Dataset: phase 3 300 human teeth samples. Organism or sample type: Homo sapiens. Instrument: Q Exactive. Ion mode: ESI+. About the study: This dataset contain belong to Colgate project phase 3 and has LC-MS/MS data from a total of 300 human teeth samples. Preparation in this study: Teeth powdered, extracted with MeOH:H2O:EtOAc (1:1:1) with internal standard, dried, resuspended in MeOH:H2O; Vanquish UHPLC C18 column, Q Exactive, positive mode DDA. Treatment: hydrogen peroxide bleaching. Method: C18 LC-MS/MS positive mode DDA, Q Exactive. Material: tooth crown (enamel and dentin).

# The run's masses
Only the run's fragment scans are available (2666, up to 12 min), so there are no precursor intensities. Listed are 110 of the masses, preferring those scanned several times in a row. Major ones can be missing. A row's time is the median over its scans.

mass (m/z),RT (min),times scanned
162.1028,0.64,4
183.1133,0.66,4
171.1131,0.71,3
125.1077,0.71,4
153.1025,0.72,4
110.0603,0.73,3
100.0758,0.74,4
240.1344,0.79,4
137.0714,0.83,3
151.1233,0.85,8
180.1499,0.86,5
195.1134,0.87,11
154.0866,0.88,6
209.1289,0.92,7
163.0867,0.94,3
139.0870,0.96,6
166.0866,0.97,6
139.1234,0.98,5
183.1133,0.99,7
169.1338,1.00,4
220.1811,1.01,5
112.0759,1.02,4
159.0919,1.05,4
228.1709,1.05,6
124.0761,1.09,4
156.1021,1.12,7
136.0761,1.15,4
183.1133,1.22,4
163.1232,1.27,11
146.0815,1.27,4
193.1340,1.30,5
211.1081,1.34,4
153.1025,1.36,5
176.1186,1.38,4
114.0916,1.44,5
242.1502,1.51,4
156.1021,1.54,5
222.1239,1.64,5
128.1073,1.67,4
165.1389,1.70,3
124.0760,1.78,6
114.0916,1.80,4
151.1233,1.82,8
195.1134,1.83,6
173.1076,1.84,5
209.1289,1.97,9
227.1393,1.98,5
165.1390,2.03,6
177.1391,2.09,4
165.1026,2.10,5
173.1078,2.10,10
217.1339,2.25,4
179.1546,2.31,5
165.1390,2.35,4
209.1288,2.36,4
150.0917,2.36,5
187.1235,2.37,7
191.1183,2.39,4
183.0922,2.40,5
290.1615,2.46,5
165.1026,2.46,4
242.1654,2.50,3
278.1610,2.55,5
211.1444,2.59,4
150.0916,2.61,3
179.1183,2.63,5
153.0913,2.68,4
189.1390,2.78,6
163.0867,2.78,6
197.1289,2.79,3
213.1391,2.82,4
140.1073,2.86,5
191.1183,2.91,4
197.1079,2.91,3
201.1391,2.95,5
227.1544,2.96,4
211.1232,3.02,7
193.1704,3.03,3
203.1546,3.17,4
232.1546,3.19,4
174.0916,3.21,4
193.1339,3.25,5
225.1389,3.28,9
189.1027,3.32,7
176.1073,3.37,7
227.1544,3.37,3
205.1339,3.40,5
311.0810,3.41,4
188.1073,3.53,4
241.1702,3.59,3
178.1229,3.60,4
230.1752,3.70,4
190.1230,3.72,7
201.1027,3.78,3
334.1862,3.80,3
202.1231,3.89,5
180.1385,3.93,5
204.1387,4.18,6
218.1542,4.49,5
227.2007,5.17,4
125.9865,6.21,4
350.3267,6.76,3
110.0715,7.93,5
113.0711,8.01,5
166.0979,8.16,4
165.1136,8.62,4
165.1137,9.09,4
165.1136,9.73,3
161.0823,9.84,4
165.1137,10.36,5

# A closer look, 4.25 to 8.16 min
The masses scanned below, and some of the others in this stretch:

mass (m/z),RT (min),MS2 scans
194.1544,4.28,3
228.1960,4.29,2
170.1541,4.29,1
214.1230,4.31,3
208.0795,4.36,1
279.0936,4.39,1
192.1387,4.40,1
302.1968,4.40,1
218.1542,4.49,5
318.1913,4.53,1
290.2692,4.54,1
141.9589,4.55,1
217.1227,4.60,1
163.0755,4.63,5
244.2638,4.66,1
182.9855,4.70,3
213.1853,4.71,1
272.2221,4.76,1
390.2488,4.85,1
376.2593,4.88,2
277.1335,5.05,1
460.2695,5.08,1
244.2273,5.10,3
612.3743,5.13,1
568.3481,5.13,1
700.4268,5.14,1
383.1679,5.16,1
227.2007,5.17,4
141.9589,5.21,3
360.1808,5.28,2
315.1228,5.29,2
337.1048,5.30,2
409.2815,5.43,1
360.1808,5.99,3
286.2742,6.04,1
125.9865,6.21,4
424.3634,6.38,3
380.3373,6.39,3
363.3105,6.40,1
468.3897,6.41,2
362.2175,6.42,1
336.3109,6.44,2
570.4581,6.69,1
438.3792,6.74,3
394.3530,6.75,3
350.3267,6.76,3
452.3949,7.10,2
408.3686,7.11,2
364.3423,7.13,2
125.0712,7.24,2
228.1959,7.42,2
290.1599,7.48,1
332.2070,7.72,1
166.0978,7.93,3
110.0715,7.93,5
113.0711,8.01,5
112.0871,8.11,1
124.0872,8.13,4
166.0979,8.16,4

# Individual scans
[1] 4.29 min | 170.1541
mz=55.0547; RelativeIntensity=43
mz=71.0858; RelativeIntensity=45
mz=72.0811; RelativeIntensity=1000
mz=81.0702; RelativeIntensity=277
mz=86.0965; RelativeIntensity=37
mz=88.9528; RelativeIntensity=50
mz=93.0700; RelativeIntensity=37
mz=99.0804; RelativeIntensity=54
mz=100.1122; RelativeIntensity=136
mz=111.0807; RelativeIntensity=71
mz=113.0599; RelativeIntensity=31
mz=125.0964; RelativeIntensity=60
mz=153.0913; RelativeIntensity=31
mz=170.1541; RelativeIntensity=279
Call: Ion C10H20NO+, likely [M+H]+ of C10H19NO; structure open. Confidence 0.86.
Fragment ions: 170.1541: precursor; 125.0964: C8H13O+ (loss of C2H7N); 111.0807: C7H11O+ (loss of C3H9N); 100.1122: C6H14N+ (loss of C4H6O); 99.0804: C6H11O+ (loss of C4H9N); 81.0702: C6H9+ (loss of C4H11NO); 72.0811: C4H10N+ (loss of C6H10O); 71.0858: C5H11+ (loss of C5H9NO); 55.0547: C4H7+ (loss of C6H13NO)

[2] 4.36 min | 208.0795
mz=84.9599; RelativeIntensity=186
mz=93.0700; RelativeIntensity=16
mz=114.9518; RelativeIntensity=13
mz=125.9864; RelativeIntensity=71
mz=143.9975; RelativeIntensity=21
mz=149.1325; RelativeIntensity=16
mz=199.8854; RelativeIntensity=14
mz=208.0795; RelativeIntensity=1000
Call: Fragments with one fitting formula: 93.0700 C7H9+.

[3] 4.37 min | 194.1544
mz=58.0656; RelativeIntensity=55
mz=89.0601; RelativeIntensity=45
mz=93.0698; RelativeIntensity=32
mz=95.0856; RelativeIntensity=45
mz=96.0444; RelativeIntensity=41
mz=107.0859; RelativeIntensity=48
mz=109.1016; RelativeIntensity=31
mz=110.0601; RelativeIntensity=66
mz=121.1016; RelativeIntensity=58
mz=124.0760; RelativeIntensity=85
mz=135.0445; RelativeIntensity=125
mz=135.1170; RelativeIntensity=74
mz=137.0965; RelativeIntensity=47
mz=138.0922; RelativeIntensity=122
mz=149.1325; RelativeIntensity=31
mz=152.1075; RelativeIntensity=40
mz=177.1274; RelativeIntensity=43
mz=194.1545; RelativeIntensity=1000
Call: Ion C12H20NO+, likely [M+H]+ of C12H19NO; structure open. Confidence 0.86.
Possible structures for C12H19NO [M+H]+ (probability): 14% 1,10,10-trimethyl-3-azatricyclo[5.2.1.02,6]decan-4-one, CC1(C)C2CCC1(C)C1NC(=O)CC21; 86% other
Fragment ions: 194.1545: precursor; 177.1274: C12H17O+ (loss of NH3); 152.1075: C9H14NO+ (loss of C3H6); 149.1325: C11H17+ (loss of CH3NO); 138.0922: C8H12NO+ (loss of C4H8); 137.0965: C9H13O+ (loss of C3H7N); 135.1170: C10H15+ (loss of C2H5NO); 124.0760: C7H10NO+ (loss of C5H10); 121.1016: C9H13+ (loss of C3H7NO); 110.0601: C6H8NO+ (loss of C6H12); 109.1016: C8H13+ (loss of C4H7NO); 107.0859: C8H11+ (loss of C4H9NO); 96.0444: C5H6NO+ (loss of C7H14); 95.0856: C7H11+ (loss of C5H9NO); 93.0698: C7H9+ (loss of C5H11NO); 58.0656: C3H8N+ (loss of C9H12O)

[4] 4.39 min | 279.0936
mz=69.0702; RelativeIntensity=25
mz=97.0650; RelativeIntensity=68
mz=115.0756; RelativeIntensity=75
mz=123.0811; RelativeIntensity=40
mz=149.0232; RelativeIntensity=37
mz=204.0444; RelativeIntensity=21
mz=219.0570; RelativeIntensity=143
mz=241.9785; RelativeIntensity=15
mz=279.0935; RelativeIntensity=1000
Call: The ion is C18H16OP+.

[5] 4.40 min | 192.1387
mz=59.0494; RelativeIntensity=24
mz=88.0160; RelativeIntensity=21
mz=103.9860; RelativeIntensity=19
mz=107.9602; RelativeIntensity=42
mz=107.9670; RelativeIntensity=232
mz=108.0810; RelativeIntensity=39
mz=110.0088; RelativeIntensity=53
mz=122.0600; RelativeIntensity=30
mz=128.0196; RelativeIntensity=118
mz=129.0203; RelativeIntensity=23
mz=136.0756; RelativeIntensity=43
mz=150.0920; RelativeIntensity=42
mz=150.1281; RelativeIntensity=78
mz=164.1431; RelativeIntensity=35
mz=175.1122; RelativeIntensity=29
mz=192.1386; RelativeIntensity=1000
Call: Tentative composition C12H18NO+.

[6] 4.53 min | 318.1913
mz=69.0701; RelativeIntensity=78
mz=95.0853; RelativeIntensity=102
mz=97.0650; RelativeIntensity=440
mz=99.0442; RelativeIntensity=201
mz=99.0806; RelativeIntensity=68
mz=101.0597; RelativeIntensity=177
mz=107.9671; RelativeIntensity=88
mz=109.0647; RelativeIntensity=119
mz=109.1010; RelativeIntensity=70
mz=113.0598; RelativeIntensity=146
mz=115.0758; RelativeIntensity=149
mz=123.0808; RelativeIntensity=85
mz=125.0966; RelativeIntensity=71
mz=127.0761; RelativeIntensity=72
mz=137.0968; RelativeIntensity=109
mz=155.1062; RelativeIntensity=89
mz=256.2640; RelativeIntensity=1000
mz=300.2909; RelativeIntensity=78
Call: Ion C15H28NO6+, likely [M+NH4]+ of C15H24O6; structure open. A better scan would help confirm this. Confidence 0.77.
Fragment ions: 155.1062: C9H15O2+ (loss of C6H13NO4); 137.0968: C9H13O+ (loss of C6H15NO5); 127.0761: C7H11O2+ (loss of C8H17NO4); 125.0966: C8H13O+ (loss of C7H15NO5); 123.0808: C8H11O+ (loss of C7H17NO5); 115.0758: C6H11O2+; 113.0598: C6H9O2+; 109.1010: C8H13+; 109.0647: C7H9O+; 101.0597: C5H9O2+; 99.0806: C6H11O+; 99.0442: C5H7O2+; 97.0650: C6H9O+; 95.0853: C7H11+; 69.0701: C5H9+

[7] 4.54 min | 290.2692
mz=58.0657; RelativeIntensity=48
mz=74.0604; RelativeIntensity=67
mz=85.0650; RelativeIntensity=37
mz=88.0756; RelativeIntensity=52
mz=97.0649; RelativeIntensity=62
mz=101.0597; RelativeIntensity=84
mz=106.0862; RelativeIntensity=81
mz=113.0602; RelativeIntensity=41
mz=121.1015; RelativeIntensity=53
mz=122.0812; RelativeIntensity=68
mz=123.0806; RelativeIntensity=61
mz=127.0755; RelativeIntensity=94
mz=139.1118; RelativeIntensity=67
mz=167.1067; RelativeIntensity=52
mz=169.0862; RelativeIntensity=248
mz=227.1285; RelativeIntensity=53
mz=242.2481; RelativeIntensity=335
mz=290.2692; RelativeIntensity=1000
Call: Ion C16H36NO3+, likely [M+H]+ of C16H35NO3; structure open. Confidence 0.84.
Possible structures for C16H35NO3 [M+H]+ (probability): 21% N,N-bis(2-hydroxyethyl)dodecan-1-amine oxide, CCCCCCCCCCCC[N+]([O-])(CCO)CCO; 79% other
Fragment ions: 290.2692: precursor; 242.2481: C15H32NO+ (loss of CH4O2); 139.1118: C9H15O+; 127.0755: C7H11O2+; 123.0806: C8H11O+; 122.0812: C4H12NO3+ (loss of C12H24); 121.1015: C9H13+; 113.0602: C6H9O2+; 106.0862: C4H12NO2+ (loss of C12H24O); 101.0597: C5H9O2+; 97.0649: C6H9O+; 88.0756: C4H10NO+; 85.0650: C5H9O+; 74.0604: C3H8NO+; 58.0657: C3H8N+

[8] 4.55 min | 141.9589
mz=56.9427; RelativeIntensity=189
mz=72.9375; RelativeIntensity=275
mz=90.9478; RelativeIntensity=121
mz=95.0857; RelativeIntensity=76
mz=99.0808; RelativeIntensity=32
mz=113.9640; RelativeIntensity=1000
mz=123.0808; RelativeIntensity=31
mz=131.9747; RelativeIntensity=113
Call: Likely inorganic or metal-containing ion. Confidence 0.80.

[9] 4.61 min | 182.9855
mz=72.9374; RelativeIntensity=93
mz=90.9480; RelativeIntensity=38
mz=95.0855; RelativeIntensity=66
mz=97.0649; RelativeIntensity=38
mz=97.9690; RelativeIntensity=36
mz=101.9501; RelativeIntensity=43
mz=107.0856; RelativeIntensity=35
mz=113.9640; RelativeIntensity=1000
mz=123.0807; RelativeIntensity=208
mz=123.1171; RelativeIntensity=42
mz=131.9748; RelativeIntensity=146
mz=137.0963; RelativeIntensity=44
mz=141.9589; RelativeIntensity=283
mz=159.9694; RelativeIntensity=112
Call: Likely inorganic or metal-containing ion. Confidence 0.80.

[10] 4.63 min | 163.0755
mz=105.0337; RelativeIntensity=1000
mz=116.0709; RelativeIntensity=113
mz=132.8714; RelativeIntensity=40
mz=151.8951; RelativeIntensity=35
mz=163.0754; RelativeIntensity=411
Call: Ion C10H11O2+, likely [M+H]+ of C10H10O2; structure open. Confidence 0.82.
Possible structures for C10H10O2 [M+H]+ (probability): 22% 3-methyl-2,4-benzodioxepine, CC1OC=c2ccccc2=CO1; 16% Allyl benzoate, C=CCOC(=O)c1ccccc1; 10% Benzoylacetone, CC(=O)CC(=O)c1ccccc1; 52% other
Fragment ions: 163.0754: precursor; 105.0337: C7H5O+ (loss of C3H6O)

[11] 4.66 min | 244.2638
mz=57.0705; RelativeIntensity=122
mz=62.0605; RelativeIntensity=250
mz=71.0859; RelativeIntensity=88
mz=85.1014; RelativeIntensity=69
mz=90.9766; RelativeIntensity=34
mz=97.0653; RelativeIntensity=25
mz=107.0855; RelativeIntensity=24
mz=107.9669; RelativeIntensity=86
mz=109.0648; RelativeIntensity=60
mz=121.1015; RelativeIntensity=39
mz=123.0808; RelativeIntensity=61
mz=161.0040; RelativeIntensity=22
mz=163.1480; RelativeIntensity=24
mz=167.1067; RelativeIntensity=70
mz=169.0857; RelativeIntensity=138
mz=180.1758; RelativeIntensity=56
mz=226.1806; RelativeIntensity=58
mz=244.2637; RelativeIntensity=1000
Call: Ion C15H34NO+, likely [M+H]+ of C15H33NO; structure open.

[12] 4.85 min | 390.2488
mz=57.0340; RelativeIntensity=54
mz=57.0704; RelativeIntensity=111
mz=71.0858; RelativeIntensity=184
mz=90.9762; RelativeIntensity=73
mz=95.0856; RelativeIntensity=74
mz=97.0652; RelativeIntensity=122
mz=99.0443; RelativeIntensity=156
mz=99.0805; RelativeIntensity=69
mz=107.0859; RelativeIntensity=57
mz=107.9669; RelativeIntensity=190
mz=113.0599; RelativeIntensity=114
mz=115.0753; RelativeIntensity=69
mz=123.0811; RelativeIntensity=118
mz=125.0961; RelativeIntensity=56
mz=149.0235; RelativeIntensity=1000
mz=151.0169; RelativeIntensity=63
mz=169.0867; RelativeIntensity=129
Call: Tentative composition C19H36NO7+. A better scan would help confirm this. Confidence 0.80.
Fragment ions: 169.0867: C9H13O3+; 149.0235: C8H5O3+; 125.0961: C8H13O+; 123.0811: C8H11O+; 115.0753: C6H11O2+; 113.0599: C6H9O2+; 107.0859: C8H11+; 99.0805: C6H11O+; 99.0443: C5H7O2+; 97.0652: C6H9O+; 95.0856: C7H11+; 71.0858: C5H11+; 57.0704: C4H9+; 57.0340: C3H5O+

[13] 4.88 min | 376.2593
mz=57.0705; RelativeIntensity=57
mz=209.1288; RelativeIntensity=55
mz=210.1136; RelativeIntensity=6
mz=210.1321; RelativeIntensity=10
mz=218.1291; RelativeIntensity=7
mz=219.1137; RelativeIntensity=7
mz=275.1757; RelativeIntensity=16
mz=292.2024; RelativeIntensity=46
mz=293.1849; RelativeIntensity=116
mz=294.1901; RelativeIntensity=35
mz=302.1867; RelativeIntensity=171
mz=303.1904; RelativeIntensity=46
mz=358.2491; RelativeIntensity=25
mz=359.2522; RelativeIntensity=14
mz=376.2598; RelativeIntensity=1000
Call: Likely CC(C)(C)C(=O)Nc1cc(NC(=O)C(C)(C)C)cc(NC(=O)C(C)(C)C)c1 (C21H33N3O3, [M+H]+). Confidence 0.76. Class: Benzene and substituted derivatives.
Possible structures for C21H33N3O3 [M+H]+ (probability): 76% CC(C)(C)C(=O)Nc1cc(NC(=O)C(C)(C)C)cc(NC(=O)C(C)(C)C)c1; 24% other
Fragment ions: 376.2598: precursor; 358.2491: C21H32N3O2+ (loss of H2O); 302.1867: C17H24N3O2+ (loss of C4H10O); 292.2024: C16H26N3O2+ (*Nc1cc(NC(=O)C(C)(C)C)cc(NC(=O)C(C)(C)C)c1); 275.1757: C16H23N2O2+ (*c1cc(NC(=O)C(C)(C)C)cc(NC(=O)C(C)(C)C)c1); 219.1137: C12H15N2O2+ (loss of C9H19NO); 209.1288: C11H17N2O2+ (loss of C10H17NO); 57.0705: C4H9+ (*C(C)(C)C)

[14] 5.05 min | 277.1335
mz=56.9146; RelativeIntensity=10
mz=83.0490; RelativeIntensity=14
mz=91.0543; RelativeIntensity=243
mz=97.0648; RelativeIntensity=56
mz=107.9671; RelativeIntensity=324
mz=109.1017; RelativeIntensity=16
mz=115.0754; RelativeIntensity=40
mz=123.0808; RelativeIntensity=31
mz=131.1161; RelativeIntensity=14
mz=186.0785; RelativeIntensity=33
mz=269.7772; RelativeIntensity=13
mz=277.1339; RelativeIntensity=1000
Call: Fragments with one fitting formula: 123.0808 C8H11O+, 97.0648 C6H9O+, 91.0543 C7H7+. Often a marker: 91.0543 (benzyl or tropylium); isomers are possible.

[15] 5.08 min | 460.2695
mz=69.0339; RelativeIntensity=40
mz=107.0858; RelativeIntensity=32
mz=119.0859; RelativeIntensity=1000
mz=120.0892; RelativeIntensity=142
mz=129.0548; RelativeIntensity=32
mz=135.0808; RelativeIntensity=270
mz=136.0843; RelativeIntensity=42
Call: Fragments with one fitting formula: 135.0808 C9H11O+, 119.0859 C9H11+. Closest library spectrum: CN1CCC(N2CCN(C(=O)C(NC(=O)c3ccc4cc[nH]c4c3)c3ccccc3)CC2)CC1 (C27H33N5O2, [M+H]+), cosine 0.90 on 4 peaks; too weak to name it.

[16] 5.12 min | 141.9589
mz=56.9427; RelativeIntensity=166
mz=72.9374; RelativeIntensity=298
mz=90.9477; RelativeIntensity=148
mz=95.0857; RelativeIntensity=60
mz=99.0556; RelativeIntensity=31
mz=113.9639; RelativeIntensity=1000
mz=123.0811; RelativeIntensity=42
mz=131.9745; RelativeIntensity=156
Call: Likely inorganic or metal-containing ion. Confidence 0.80.

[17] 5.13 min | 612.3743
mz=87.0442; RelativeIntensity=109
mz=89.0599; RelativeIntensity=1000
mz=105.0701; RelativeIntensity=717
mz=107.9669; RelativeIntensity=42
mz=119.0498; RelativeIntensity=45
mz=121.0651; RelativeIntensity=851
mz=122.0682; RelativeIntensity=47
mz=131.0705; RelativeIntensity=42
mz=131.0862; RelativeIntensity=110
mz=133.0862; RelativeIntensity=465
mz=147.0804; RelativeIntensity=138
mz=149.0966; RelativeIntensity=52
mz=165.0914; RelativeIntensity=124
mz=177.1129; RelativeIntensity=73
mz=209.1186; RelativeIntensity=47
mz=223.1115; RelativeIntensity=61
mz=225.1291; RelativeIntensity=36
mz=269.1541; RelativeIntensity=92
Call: Ion C32H54NO10+, likely [M+NH4]+ of C32H50O10; structure open. Confidence 0.89.
Possible structures for C32H50O10 [M+NH4]+ (probability): 9% CC(c1ccccc1)c1ccc(OCCOCCOCCOCCOCCOCCOCCOCCOCCO)cc1 (in silico); 3% OCCOCCOCCOCCOCCOCCOCCOCCOCCOc1ccccc1CCc1ccccc1 (in silico); 88% other
Fragment ions: 269.1541: C18H21O2+; 223.1115: C16H15O+; 209.1186: C12H17O3+; 177.1129: C8H17O4+; 165.0914: C10H13O2+; 149.0966: C10H13O+; 147.0804: C10H11O+; 133.0862: C6H13O3+; 131.0862: C10H11+; 131.0705: C6H11O3+; 121.0651: C8H9O+; 119.0498: C8H7O+; 105.0701: C8H9+; 89.0599: C4H9O2+; 87.0442: C4H7O2+

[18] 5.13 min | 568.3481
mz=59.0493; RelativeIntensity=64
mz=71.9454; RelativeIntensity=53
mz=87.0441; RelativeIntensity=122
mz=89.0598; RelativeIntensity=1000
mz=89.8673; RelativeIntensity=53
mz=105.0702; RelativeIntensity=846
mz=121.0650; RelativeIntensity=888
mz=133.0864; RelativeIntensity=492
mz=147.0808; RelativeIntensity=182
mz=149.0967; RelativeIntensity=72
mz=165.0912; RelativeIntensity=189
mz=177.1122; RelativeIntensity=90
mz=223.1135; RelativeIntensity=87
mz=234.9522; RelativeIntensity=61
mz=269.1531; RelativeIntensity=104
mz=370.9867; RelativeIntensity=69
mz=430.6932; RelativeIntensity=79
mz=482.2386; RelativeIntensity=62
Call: Ion C30H50NO9+, likely [M+NH4]+ of C30H46O9; structure open. Confidence 0.86.
Possible structures for C30H46O9 [M+NH4]+ (probability): 10% CC(c1ccccc1)c1ccc(OCCOCCOCCOCCOCCOCCOCCOCCO)cc1 (in silico); 90% other
Fragment ions: 482.2386: C24H36NO9+ (loss of C6H14); 177.1122: C8H17O4+; 165.0912: C10H13O2+; 149.0967: C10H13O+; 147.0808: C10H11O+; 133.0864: C6H13O3+; 121.0650: C8H9O+; 105.0702: C8H9+; 89.0598: C4H9O2+; 87.0441: C4H7O2+; 59.0493: C3H7O+

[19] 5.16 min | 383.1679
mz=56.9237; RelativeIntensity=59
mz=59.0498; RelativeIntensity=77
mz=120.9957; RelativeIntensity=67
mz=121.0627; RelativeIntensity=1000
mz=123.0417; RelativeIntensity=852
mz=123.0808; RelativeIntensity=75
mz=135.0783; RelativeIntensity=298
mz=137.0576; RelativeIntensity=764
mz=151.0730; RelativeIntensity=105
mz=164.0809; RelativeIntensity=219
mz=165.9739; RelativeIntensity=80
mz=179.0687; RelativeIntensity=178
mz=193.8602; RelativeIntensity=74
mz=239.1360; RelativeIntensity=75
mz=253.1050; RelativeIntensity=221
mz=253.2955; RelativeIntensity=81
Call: Ion C17H28NaO8+, likely [M+Na]+ of C17H28O8; structure open. A better scan would help confirm this. Confidence 0.82.
Fragment ions: 253.1050: C11H18NaO5+ (loss of C6H10O3); 179.0687: C8H12NaO3+; 151.0730: C7H12NaO2+; 137.0576: C6H10NaO2+; 135.0783: C7H12NaO+; 123.0808: C8H11O+; 123.0417: C5H8NaO2+; 121.0627: C6H10NaO+; 59.0498: C3H7O+

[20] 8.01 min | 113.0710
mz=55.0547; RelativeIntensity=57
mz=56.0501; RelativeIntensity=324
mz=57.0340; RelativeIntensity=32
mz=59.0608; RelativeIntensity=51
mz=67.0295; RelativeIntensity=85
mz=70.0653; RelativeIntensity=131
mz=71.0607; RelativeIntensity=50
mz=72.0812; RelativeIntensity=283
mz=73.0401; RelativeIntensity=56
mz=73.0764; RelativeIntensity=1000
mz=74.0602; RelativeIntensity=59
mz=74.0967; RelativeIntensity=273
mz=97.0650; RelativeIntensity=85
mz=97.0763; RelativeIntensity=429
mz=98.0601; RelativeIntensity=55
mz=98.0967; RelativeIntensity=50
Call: The ion is C5H9N2O+. Confidence 0.93.
Fragment ions: 74.0602: C3H8NO+ (loss of C2HN); 73.0401: C2H5N2O+ (loss of C3H4); 71.0607: C3H7N2+ (loss of C2H2O); 70.0653: C4H8N+ (loss of HNCO); 67.0295: C3H3N2+ (loss of C2H6O); 59.0608: C2H7N2+ (loss of C3H2O); 56.0501: C3H6N+ (loss of C2H3NO); 55.0547: C4H7+ (loss of CH2N2O)

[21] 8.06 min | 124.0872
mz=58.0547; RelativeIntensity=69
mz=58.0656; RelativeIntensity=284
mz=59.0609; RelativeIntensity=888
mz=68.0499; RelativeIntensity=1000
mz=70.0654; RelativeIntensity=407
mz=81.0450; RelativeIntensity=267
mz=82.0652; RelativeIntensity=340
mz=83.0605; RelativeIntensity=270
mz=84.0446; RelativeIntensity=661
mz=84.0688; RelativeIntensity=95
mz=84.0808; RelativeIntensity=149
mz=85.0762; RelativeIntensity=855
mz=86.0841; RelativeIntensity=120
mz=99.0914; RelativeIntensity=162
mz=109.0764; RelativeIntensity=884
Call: The ion is C6H10N3+. Confidence 0.94.
Fragment ions: 85.0762: C4H9N2+ (loss of C2HN); 84.0808: C5H10N+ (loss of CN2); 83.0605: C4H7N2+ (loss of C2H3N); 82.0652: C5H8N+ (loss of CH2N2); 81.0450: C4H5N2+ (loss of C2H5N); 70.0654: C4H8N+ (loss of C2H2N2); 68.0499: C4H6N+ (loss of C2H4N2); 59.0609: C2H7N2+ (loss of C4H3N); 58.0656: C3H8N+ (loss of C3H2N2)

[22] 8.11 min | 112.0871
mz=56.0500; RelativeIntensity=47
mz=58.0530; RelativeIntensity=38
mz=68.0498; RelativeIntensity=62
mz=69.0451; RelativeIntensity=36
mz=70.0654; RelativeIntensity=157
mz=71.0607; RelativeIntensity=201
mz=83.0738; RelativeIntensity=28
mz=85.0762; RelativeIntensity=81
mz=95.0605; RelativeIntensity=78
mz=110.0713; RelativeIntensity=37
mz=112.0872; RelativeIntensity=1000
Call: The ion is C5H10N3+. Confidence 1.00.
Fragment ions: 112.0872: precursor; 95.0605: C5H7N2+ (loss of NH3); 85.0762: C4H9N2+ (loss of HCN); 71.0607: C3H7N2+ (loss of C2H3N); 70.0654: C4H8N+ (loss of CH2N2); 69.0451: C3H5N2+ (loss of C2H5N); 68.0498: C4H6N+ (loss of CH4N2); 56.0500: C3H6N+ (loss of C2H4N2)

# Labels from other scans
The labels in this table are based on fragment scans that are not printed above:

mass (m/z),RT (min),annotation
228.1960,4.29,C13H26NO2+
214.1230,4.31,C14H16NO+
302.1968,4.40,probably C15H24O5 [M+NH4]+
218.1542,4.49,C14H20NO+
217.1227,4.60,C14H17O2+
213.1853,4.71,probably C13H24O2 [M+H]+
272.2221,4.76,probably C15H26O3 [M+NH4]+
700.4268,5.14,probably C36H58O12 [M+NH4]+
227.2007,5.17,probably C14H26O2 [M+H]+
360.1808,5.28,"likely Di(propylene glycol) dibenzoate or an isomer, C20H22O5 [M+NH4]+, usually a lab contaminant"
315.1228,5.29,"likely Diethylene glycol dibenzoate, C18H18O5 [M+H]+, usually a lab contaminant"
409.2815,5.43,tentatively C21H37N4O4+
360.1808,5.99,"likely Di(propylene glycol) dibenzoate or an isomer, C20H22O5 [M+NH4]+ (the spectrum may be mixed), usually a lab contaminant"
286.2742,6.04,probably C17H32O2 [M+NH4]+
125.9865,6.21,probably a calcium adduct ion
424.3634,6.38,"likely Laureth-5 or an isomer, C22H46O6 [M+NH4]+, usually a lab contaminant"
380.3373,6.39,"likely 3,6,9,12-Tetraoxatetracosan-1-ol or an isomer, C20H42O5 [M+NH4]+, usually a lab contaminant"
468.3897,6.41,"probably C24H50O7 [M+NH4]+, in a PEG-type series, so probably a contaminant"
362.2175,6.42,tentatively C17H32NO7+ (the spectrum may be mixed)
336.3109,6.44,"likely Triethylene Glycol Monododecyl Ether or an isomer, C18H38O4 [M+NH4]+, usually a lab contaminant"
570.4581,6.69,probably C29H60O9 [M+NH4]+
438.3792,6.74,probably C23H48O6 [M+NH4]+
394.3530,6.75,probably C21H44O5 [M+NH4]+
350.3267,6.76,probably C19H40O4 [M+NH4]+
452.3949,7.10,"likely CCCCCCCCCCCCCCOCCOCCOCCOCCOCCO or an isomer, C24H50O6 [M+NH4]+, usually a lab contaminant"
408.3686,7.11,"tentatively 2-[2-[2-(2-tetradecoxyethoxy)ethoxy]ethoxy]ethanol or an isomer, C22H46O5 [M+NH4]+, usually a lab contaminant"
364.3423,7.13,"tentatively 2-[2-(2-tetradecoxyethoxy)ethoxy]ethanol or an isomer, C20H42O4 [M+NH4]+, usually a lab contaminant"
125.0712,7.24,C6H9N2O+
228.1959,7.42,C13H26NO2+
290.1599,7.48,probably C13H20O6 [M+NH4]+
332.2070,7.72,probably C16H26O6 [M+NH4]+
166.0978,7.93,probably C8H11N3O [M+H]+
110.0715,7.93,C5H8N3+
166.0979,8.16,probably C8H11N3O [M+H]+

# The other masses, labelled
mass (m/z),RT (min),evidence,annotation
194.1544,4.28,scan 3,probably C12H19NO [M+H]+
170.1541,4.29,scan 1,probably C10H19NO [M+H]+
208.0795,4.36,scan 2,no label
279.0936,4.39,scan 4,probably C18H16OP+
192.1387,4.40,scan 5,tentatively C12H18NO+
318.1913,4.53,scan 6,probably C15H24O6 [M+NH4]+
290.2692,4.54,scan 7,probably C16H35NO3 [M+H]+
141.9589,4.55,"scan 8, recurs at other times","probably an inorganic or metal-containing ion (perhaps background, or a peak's tail)"
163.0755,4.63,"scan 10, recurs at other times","probably C10H10O2 [M+H]+ (perhaps background, or a peak's tail)"
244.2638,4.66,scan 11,probably C15H33NO [M+H]+
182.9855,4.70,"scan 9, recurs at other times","probably an inorganic or metal-containing ion (perhaps background, or a peak's tail)"
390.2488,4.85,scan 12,tentatively C19H36NO7+
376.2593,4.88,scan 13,"likely CC(C)(C)C(=O)Nc1cc(NC(=O)C(C)(C)C)cc(NC(=O)C(C)(C)C)c1, C21H33N3O3 [M+H]+, usually a lab contaminant"
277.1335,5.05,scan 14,no label
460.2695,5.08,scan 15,no label
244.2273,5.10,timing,probably [M+NH4]+ of the molecule that gives 227.2007 (C14H26O2)
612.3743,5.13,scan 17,probably C32H50O10 [M+NH4]+
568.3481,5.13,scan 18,probably C30H46O9 [M+NH4]+
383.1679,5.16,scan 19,probably C17H28O8 [M+Na]+
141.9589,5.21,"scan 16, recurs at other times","probably an inorganic or metal-containing ion (perhaps background, or a peak's tail)"
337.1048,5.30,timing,"probably [M+Na]+ of the molecule that gives 315.1228 (likely Diethylene glycol dibenzoate), usually a lab contaminant"
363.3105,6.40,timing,"probably [M+H]+ of the molecule that gives 380.3373 (likely 3,6,9,12-Tetraoxatetracosan-1-ol or an isomer), usually a lab contaminant"
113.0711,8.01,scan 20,C5H9N2O+
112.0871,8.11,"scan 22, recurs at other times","C5H10N3+ (perhaps background, or a peak's tail)"
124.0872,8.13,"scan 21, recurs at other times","C6H10N3+ (perhaps background, or a peak's tail)"

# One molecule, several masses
- At 5.17 min, 2 masses probably come from one molecule, C14H26O2: 227.2007 [M+H]+ and 244.2273 [M+NH4]+.
- At 5.29 min, 2 masses probably come from one molecule, likely Diethylene glycol dibenzoate (C18H18O5), usually a lab contaminant: 315.1228 [M+H]+ and 337.1048 [M+Na]+.
- At 6.39 min, 2 masses probably come from one molecule, likely 3,6,9,12-Tetraoxatetracosan-1-ol or an isomer (C20H42O5), usually a lab contaminant: 380.3373 [M+NH4]+ and 363.3105 [M+H]+.